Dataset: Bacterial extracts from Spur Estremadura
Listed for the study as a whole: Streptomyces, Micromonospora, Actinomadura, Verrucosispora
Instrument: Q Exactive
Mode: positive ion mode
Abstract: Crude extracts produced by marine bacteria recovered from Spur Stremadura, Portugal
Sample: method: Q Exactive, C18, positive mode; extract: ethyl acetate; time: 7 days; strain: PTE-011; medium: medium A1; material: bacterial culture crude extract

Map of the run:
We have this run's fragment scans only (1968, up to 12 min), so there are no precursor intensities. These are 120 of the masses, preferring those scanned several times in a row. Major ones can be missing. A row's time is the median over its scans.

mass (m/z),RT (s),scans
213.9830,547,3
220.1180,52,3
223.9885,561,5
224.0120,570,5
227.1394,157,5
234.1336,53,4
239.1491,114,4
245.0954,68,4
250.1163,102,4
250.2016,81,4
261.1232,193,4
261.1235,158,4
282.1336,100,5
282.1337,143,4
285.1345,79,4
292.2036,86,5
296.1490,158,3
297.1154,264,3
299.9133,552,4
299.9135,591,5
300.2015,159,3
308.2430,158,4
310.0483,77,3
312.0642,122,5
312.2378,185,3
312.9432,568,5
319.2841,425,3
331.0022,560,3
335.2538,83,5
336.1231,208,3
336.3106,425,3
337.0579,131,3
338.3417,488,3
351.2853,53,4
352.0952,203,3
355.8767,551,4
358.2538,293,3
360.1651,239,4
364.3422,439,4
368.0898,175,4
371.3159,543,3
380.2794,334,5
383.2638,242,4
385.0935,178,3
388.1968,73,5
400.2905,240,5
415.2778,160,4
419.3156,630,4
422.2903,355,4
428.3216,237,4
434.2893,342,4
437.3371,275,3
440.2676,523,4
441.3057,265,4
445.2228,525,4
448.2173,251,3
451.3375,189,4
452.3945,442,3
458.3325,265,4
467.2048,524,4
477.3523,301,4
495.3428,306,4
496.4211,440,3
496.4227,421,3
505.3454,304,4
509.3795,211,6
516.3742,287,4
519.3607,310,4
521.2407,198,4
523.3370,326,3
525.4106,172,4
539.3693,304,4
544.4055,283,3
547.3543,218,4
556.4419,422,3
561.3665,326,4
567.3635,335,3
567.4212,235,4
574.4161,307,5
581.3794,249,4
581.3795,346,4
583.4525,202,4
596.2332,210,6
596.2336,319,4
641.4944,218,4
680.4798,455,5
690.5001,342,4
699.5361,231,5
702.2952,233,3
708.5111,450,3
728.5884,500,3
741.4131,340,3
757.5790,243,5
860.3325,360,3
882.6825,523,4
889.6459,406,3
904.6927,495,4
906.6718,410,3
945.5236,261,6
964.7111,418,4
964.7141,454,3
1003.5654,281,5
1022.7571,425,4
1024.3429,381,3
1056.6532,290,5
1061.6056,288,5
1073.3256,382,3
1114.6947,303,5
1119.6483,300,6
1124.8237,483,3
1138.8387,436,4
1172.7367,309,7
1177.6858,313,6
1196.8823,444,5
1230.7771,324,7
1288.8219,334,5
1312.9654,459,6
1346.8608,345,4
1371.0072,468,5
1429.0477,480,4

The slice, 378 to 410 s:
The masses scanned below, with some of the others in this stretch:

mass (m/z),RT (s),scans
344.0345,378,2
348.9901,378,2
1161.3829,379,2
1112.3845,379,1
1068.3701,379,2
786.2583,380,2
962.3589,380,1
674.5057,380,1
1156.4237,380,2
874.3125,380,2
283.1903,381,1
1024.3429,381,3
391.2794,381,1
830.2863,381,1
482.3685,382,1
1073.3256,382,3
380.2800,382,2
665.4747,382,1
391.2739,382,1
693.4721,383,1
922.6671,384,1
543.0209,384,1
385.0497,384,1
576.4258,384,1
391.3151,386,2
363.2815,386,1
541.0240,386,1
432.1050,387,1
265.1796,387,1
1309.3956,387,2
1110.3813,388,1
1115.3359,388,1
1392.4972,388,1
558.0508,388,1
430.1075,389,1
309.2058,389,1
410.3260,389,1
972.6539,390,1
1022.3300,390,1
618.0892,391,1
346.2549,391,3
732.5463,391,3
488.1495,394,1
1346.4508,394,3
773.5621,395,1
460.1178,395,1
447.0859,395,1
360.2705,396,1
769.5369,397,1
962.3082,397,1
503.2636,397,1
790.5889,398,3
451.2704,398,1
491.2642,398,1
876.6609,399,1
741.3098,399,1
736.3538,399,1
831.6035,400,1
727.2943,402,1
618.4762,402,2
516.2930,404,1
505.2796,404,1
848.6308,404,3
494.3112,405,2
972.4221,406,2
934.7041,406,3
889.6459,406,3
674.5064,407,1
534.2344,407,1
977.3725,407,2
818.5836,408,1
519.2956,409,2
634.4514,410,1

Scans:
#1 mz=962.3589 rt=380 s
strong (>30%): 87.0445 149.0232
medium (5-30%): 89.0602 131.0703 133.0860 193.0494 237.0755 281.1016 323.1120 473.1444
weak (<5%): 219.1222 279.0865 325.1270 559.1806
Small ions: 133.0860 C6H13O3+, 131.0703 C6H11O3+, 89.0602 C4H9O2+, 87.0445 C4H7O2+. Commonly read as 89.0602 (polyethylene glycol unit), though other structures fit.

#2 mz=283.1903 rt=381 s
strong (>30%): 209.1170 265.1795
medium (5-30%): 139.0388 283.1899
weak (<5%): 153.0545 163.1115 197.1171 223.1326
Ion C16H27O4+, likely [M+H]+ of C16H26O4; structure open. Estimated probability 0.89.
Peaks: 139.0388 = C7H7O3+ | 209.1170 = C12H17O3+ loss of C4H10O | 223.1326 = C13H19O3+ loss of C3H8O | 265.1795 = C16H25O3+ loss of H2O | 283.1899 = precursor

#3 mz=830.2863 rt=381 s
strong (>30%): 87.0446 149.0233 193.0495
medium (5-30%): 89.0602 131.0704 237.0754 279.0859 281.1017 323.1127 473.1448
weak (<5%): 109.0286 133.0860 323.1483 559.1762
Small ions: 131.0704 C6H11O3+, 89.0602 C4H9O2+, 87.0446 C4H7O2+.

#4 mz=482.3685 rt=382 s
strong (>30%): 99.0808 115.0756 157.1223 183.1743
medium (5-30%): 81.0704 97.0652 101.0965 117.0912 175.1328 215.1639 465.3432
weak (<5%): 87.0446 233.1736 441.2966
Ion C24H52NO8+, likely [M+NH4]+ of C24H48O8; structure open. Estimated probability 0.94.
Ranked candidates for C24H48O8 [M+NH4]+: 8% C=CCOCC(C)OCC(C)OCC(C)OCC(C)OCC(C)OCC(C)OCC(C)O (in silico) | 5% 1,5,9,13,17,21,25,29-octaoxacyclodotriacontane, C1COCCCOCCCOCCCOCCCOCCCOCCCOCCCOC1 | 4% CCC(C)(C)C(=O)OCCCOCCCOCCCOCCCOCCCOCCCO | 83% other
Peaks: 81.0704 = C6H9+ | 87.0446 = C4H7O2+ | 97.0652 = C6H9O+ | 99.0808 = C6H11O+ | 101.0965 = C6H13O+ | 115.0756 = C6H11O2+ | 117.0912 = C6H13O2+ | 157.1223 = C9H17O2+ | 175.1328 = C9H19O3+ | 183.1743 = C12H23O+ | 215.1639 = C12H23O3+ | 465.3432 = C24H49O8+ loss of NH3

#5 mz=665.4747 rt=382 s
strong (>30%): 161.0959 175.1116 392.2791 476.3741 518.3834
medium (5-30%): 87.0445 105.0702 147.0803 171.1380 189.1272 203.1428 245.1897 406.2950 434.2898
Tentative formulas, best first: C37H65N2O8+, score 0.20. Small ions: 105.0702 C8H9+, 87.0445 C4H7O2+.

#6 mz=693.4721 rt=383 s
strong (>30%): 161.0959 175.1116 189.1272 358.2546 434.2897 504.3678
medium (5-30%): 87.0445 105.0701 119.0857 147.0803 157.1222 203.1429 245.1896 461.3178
Small ions: 119.0857 C9H11+, 105.0701 C8H9+, 87.0445 C4H7O2+.

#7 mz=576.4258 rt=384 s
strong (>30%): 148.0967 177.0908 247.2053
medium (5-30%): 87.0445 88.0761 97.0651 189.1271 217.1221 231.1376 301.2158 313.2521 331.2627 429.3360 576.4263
Best ion formula, uncertain: C34H58NO6+. Estimated probability 0.59.
Peaks: 87.0445 = C4H7O2+ | 88.0761 = C4H10NO+ | 97.0651 = C6H9O+ | 148.0967 = C6H14NO3+ | 177.0908 = C11H13O2+ | 189.1271 = C13H17O+ | 217.1221 = C14H17O2+ | 231.1376 = C15H19O2+ | 247.2053 = C17H27O+ | 301.2158 = C20H29O2+ | 313.2521 = C22H33O+ | 331.2627 = C22H35O2+ | 429.3360 = C28H45O3+ | 576.4263 = precursor

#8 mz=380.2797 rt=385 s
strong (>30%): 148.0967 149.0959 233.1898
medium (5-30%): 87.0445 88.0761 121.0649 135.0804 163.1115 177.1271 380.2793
Best ion formula, uncertain: C22H38NO4+. Estimated probability 0.90.
Peaks: 87.0445 = C4H7O2+ | 88.0761 = C4H10NO+ | 121.0649 = C8H9O+ | 135.0804 = C9H11O+ | 148.0967 = C6H14NO3+ | 149.0959 = C10H13O+ | 163.1115 = C11H15O+ | 177.1271 = C12H17O+ | 233.1898 = C16H25O+ | 380.2793 = precursor

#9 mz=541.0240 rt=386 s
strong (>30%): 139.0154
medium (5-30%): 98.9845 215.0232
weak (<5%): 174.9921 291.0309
Best ion formula, uncertain: C10H20N6O14P3+. Estimated probability 0.62.
Peaks: 98.9845 = H4O4P+ | 139.0154 = C3H8O4P+

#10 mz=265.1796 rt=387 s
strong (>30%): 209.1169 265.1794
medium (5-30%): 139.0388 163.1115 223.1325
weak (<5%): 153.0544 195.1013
The ion is C16H25O3+. Estimated probability 0.97. Likely class: Pyrans.
Peaks: 139.0388 = C7H7O3+ | 163.1115 = C11H15O+ | 195.1013 = C11H15O3+ loss of C5H10 | 209.1169 = C12H17O3+ loss of C4H8 | 223.1325 = C13H19O3+ loss of C3H6 | 265.1794 = precursor

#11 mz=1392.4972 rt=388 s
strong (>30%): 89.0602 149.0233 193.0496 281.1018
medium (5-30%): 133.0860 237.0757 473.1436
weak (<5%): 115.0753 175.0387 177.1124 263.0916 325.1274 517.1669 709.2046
Small ions: 133.0860 C6H13O3+, 89.0602 C4H9O2+. Commonly read as 133.0860 (polyethylene glycol unit), 89.0602 (polyethylene glycol unit), though other structures fit.

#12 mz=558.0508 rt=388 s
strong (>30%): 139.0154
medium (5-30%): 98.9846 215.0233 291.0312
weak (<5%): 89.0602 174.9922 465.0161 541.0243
Tentative formulas, best first: C14H23N3NaO15P2+, score 0.19.

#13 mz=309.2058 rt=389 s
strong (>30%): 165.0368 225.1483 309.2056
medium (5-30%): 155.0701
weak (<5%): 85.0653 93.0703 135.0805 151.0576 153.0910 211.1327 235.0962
Best ion formula, uncertain: C18H29O4+. Estimated probability 0.65.
Ranked candidates for C18H28O4 [M+H]+: 14% ethyl 3-(oxan-2-yloxy)adamantane-1-carboxylate, CCOC(=O)C12CC3CC(CC(OC4CCCCO4)(C3)C1)C2 | 9% CCC(C)C(=O)OC(CC)(CC)C1C2CC3OC(=O)C1C3C2 | 6% 2-[5-(2,4-dimethoxyphenyl)pentoxy]oxane, COc1ccc(CCCCCOC2CCCCO2)c(OC)c1 | 5% 4-[3-[3-(oxan-2-yloxy)propyl]phenoxy]butan-1-ol, OCCCCOc1cccc(CCCOC2CCCCO2)c1 | 66% other
Peaks: 155.0701 = C8H11O3+ | 225.1483 = C13H21O3+ loss of C5H8O | 309.2056 = precursor

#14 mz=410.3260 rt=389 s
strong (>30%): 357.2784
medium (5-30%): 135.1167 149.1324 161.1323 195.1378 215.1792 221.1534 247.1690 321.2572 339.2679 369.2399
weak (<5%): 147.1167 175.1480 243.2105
ChenoDeoxyCholic acid, CC(CCC(=O)O)C1CCC2C3C(O)CC4CC(O)CCC4(C)C3CCC12C or a close isomer (C24H40O4, [M+NH4]+). Estimated probability 0.92.
Peaks: 135.1167 = C10H15+ | 147.1167 = C11H15+ | 149.1324 = C11H17+ | 161.1323 = C12H17+ | 175.1480 = C13H19+ | 195.1378 = C12H19O2+ | 215.1792 = C16H23+ | 221.1534 = C14H21O2+ | 321.2572 = C24H33+ | 339.2679 = C24H35O+ | 357.2784 = C24H37O2+ loss of 2 H2O + NH3

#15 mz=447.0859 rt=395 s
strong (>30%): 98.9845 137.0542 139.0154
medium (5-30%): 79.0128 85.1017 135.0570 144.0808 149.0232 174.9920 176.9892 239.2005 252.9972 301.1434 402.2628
Small ions: 144.0808 C10H10N+, 85.1017 C6H13+.

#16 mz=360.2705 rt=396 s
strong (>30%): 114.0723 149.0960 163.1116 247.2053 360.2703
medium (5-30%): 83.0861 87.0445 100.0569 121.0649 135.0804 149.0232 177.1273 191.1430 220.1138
Small ions: 135.0804 C9H11O+, 121.0649 C8H9O+, 87.0445 C4H7O2+, 83.0861 C6H11+.

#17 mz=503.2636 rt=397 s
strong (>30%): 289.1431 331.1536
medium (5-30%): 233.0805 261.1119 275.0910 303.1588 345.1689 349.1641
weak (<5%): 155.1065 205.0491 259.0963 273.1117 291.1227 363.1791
Tentative formulas, best first: C22H40N4O7P+, score 0.11.

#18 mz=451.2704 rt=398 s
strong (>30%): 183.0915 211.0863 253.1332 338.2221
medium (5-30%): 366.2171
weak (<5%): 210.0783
The ion is C26H35N4O3+. Estimated probability 0.92.
Peaks: 183.0915 = C12H11N2+ | 211.0863 = C13H11N2O+ | 253.1332 = C16H17N2O+ | 338.2221 = C21H28N3O+ | 366.2171 = C22H28N3O2+ loss of C4H7NO

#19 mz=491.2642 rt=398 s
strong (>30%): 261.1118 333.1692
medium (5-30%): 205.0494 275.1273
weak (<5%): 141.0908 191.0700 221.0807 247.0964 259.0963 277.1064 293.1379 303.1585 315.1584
Best ion formula, uncertain: C27H39O8+. Estimated probability 0.61.
Peaks: 205.0494 = C11H9O4+ | 261.1118 = C15H17O4+ | 275.1273 = C16H19O4+ | 333.1692 = C19H25O5+

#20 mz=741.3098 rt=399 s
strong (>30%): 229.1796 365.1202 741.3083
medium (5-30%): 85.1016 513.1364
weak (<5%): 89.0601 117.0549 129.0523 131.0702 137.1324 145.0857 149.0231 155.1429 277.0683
Ion C37H50NaO14+, likely [M+Na]+ of C37H50O14; structure open. Estimated probability 0.90.
Peaks: 85.1016 = C6H13+ | 89.0601 = C4H9O2+ | 117.0549 = C5H9O3+ | 129.0523 = C4H10NaO3+ | 131.0702 = C6H11O3+ | 137.1324 = C10H17+ | 145.0857 = C7H13O3+ | 149.0231 = C8H5O3+ | 155.1429 = C10H19O+ | 229.1796 = C13H25O3+ | 277.0683 = C12H14NaO6+ | 365.1202 = C16H22NaO8+ | 513.1364 = C24H26NaO11+ | 741.3083 = precursor

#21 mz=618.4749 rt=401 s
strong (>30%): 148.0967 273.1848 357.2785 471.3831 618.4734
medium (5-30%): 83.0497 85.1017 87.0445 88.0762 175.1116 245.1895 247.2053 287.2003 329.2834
Small ions: 148.0967 C6H14NO3+, 88.0762 C4H10NO+, 87.0445 C4H7O2+, 85.1017 C6H13+, 83.0497 C5H7O+.

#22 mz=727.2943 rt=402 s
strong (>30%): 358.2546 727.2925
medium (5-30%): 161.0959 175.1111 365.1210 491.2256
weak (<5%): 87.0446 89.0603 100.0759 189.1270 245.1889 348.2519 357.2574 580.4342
Small ions: 100.0759 C5H10NO+, 89.0603 C4H9O2+, 87.0446 C4H7O2+.

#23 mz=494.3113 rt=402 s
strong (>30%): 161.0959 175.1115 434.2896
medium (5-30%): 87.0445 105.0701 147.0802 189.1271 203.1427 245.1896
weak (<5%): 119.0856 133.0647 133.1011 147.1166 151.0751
The ion is C27H44NO7+. Estimated probability 0.93.
Peaks: 87.0445 = C4H7O2+ | 105.0701 = C8H9+ | 119.0856 = C9H11+ | 147.0802 = C10H11O+ | 161.0959 = C11H13O+ | 175.1115 = C12H15O+ | 189.1271 = C13H17O+ | 203.1427 = C14H19O+ | 245.1896 = C17H25O+ | 434.2896 = C25H40NO5+ loss of C2H4O2

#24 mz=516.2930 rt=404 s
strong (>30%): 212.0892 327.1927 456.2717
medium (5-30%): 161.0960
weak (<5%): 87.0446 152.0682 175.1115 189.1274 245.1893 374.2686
The ion is C27H43NNaO7+. This ion alone may not settle the call. Estimated probability 0.90.
Peaks: 161.0960 = C11H13O+ | 175.1115 = C12H15O+ | 212.0892 = C8H15NNaO4+ | 327.1927 = C19H28NaO3+ | 456.2717 = C25H39NNaO5+ loss of C2H4O2

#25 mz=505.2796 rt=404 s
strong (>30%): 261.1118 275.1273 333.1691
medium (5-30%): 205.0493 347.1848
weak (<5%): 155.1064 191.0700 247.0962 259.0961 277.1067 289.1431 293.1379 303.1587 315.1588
Best ion formula, uncertain: C28H41O8+. Estimated probability 0.57.
Peaks: 205.0493 = C11H9O4+ | 247.0962 = C14H15O4+ | 261.1118 = C15H17O4+ | 275.1273 = C16H19O4+ | 277.1067 = C15H17O5+ | 303.1587 = C18H23O4+ | 333.1691 = C19H25O5+ | 347.1848 = C20H27O5+

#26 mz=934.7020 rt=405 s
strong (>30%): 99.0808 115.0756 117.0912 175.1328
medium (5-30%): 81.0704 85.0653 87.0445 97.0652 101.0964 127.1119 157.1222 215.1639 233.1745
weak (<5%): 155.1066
Best ion formula, uncertain: C47H100NO16+. Estimated probability 0.59.
Peaks: 81.0704 = C6H9+ | 85.0653 = C5H9O+ | 87.0445 = C4H7O2+ | 97.0652 = C6H9O+ | 99.0808 = C6H11O+ | 101.0964 = C6H13O+ | 115.0756 = C6H11O2+ | 117.0912 = C6H13O2+ | 127.1119 = C8H15O+ | 155.1066 = C9H15O2+ | 157.1222 = C9H17O2+ | 175.1328 = C9H19O3+ | 215.1639 = C12H23O3+ | 233.1745 = C12H25O4+

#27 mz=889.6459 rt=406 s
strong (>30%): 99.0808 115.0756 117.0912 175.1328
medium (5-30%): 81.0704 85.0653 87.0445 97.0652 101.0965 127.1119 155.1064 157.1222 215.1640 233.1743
The ion is C45H93O16+. Estimated probability 0.94. Likely class: Organooxygen compounds.
Peaks: 81.0704 = C6H9+ | 85.0653 = C5H9O+ | 87.0445 = C4H7O2+ | 97.0652 = C6H9O+ | 99.0808 = C6H11O+ | 101.0965 = C6H13O+ | 115.0756 = C6H11O2+ | 117.0912 = C6H13O2+ | 127.1119 = C8H15O+ | 155.1064 = C9H15O2+ | 157.1222 = C9H17O2+ | 175.1328 = C9H19O3+ | 215.1640 = C12H23O3+ | 233.1743 = C12H25O4+

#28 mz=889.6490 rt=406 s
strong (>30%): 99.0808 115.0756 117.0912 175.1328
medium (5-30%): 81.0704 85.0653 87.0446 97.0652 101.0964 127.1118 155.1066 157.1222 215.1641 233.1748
The ion is C45H93O16+. Estimated probability 0.94.
Peaks: 81.0704 = C6H9+ | 85.0653 = C5H9O+ | 87.0446 = C4H7O2+ | 97.0652 = C6H9O+ | 99.0808 = C6H11O+ | 101.0964 = C6H13O+ | 115.0756 = C6H11O2+ | 117.0912 = C6H13O2+ | 127.1118 = C8H15O+ | 155.1066 = C9H15O2+ | 157.1222 = C9H17O2+ | 175.1328 = C9H19O3+ | 215.1641 = C12H23O3+ | 233.1748 = C12H25O4+

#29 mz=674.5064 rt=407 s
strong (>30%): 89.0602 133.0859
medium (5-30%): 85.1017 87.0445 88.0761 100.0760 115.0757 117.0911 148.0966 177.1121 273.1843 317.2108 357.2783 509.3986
The ion is C33H72NO12+. Estimated probability 1.00.
Peaks: 85.1017 = C6H13+ | 87.0445 = C4H7O2+ | 89.0602 = C4H9O2+ | 115.0757 = C6H11O2+ | 117.0911 = C6H13O2+ | 133.0859 = C6H13O3+ | 177.1121 = C8H17O4+ | 317.2108 = C20H29O3+ | 357.2783 = C24H37O2+

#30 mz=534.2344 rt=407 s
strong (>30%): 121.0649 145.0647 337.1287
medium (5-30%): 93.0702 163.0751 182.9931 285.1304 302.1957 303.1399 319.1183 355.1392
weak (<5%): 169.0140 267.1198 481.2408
Small ions: 121.0649 C8H9O+, 93.0702 C7H9+.

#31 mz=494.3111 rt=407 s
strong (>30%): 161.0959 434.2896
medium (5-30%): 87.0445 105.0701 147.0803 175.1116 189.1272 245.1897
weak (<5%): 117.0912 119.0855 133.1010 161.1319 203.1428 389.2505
The ion is C27H44NO7+. Estimated probability 0.93.
Peaks: 87.0445 = C4H7O2+ | 105.0701 = C8H9+ | 133.1010 = C10H13+ | 147.0803 = C10H11O+ | 161.0959 = C11H13O+ | 175.1116 = C12H15O+ | 189.1272 = C13H17O+ | 203.1428 = C14H19O+ | 245.1897 = C17H25O+ | 434.2896 = C25H40NO5+ loss of C2H4O2

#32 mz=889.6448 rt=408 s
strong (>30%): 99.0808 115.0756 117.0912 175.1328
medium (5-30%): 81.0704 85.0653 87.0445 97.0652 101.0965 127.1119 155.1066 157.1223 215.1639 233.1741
The ion is C45H93O16+. Estimated probability 0.94. Likely class: Organooxygen compounds.
Peaks: 81.0704 = C6H9+ | 85.0653 = C5H9O+ | 87.0445 = C4H7O2+ | 97.0652 = C6H9O+ | 99.0808 = C6H11O+ | 101.0965 = C6H13O+ | 115.0756 = C6H11O2+ | 117.0912 = C6H13O2+ | 127.1119 = C8H15O+ | 155.1066 = C9H15O2+ | 157.1223 = C9H17O2+ | 175.1328 = C9H19O3+ | 215.1639 = C12H23O3+

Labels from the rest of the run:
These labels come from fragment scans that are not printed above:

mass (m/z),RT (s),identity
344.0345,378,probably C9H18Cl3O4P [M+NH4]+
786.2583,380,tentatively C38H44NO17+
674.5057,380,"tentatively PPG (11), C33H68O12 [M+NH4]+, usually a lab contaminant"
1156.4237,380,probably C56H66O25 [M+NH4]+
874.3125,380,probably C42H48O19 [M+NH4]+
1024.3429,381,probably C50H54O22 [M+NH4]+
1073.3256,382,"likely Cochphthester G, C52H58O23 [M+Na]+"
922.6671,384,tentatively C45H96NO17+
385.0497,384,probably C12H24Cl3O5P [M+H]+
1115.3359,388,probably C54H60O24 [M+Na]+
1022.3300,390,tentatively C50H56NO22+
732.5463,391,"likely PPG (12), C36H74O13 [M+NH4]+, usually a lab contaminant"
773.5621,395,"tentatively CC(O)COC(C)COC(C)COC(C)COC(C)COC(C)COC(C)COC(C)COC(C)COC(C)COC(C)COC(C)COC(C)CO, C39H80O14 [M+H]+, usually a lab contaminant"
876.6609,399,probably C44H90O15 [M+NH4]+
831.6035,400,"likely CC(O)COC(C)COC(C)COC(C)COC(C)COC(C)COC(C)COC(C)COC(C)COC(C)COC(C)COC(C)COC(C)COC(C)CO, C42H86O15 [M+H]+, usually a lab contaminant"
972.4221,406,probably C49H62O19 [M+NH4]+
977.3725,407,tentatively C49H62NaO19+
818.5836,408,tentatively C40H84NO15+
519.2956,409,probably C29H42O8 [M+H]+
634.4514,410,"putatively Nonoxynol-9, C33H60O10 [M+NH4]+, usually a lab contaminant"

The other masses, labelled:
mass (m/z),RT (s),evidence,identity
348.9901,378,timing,probably [M+Na]+ of the molecule that gives 344.0345 (C9H18Cl3O4P)
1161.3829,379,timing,probably [M+Na]+ of the molecule that gives 1156.4237 (C56H66O25)
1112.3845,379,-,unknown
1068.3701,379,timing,probably [M+NH4]+ of the molecule that gives 1073.3256 (likely Cochphthester G)
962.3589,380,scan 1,unknown
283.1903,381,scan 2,probably C16H26O4 [M+H]+
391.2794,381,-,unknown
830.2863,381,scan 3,unknown
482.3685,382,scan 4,probably C24H48O8 [M+NH4]+
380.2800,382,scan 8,tentatively C22H38NO4+
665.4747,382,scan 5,unknown
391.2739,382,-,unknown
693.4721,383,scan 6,unknown
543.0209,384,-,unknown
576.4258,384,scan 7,tentatively C34H58NO6+
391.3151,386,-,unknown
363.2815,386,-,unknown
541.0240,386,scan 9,tentatively C10H20N6O14P3+
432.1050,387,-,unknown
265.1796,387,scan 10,C16H25O3+
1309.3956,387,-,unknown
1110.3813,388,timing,probably [M+NH4]+ of the molecule that gives 1115.3359 (C54H60O24)
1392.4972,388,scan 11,unknown
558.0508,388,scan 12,unknown
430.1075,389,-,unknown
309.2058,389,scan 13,tentatively C18H29O4+
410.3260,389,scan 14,"ChenoDeoxyCholic acid or an isomer, C24H40O4 [M+NH4]+"
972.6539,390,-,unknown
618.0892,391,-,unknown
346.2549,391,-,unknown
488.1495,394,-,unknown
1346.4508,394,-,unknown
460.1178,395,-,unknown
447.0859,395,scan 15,unknown
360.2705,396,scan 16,unknown
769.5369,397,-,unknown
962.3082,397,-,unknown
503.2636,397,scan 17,unknown
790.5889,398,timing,"probably [M+NH4]+ of the molecule that gives 773.5621 (C39H80O14), usually a lab contaminant"
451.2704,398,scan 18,C26H35N4O3+
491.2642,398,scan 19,tentatively C27H39O8+
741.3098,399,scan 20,probably C37H50O14 [M+Na]+
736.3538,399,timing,probably [M+NH4]+ of the molecule that gives 741.3098 (C37H50O14)
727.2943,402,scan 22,unknown
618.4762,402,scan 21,unknown
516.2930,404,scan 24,probably C27H43NNaO7+
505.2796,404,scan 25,tentatively C28H41O8+
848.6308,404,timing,"probably [M+NH4]+ of the molecule that gives 831.6035 (C42H86O15), usually a lab contaminant"
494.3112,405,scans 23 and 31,C27H44NO7+
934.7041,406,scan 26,tentatively C47H100NO16+
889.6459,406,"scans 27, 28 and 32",C45H93O16+
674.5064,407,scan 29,C33H72NO12+
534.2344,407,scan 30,unknown

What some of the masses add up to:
- At 378 s, 2 masses probably come from one molecule, C9H18Cl3O4P: 344.0345 [M+NH4]+ and 348.9901 [M+Na]+.
- At 380 s, 2 masses probably come from one molecule, C56H66O25: 1156.4237 [M+NH4]+ and 1161.3829 [M+Na]+.
- At 382 s, 2 masses probably come from one molecule, likely Cochphthester G (C52H58O23): 1073.3256 [M+Na]+ and 1068.3701 [M+NH4]+.
- At 388 s, 2 masses probably come from one molecule, C54H60O24: 1115.3359 [M+Na]+ and 1110.3813 [M+NH4]+.
- At 395 s, 2 masses probably come from one molecule, tentatively CC(O)COC(C)COC(C)COC(C)COC(C)COC(C)COC(C)COC(C)COC(C)COC(C)COC(C)COC(C)COC(C)CO (C39H80O14), usually a lab contaminant: 773.5621 [M+H]+ and 790.5889 [M+NH4]+.
- At 399 s, 2 masses probably come from one molecule, C37H50O14: 741.3098 [M+Na]+ and 736.3538 [M+NH4]+.
- At 400 s, 2 masses probably come from one molecule, likely CC(O)COC(C)COC(C)COC(C)COC(C)COC(C)COC(C)COC(C)COC(C)COC(C)COC(C)COC(C)COC(C)COC(C)CO (C42H86O15), usually a lab contaminant: 831.6035 [M+H]+ and 848.6308 [M+NH4]+.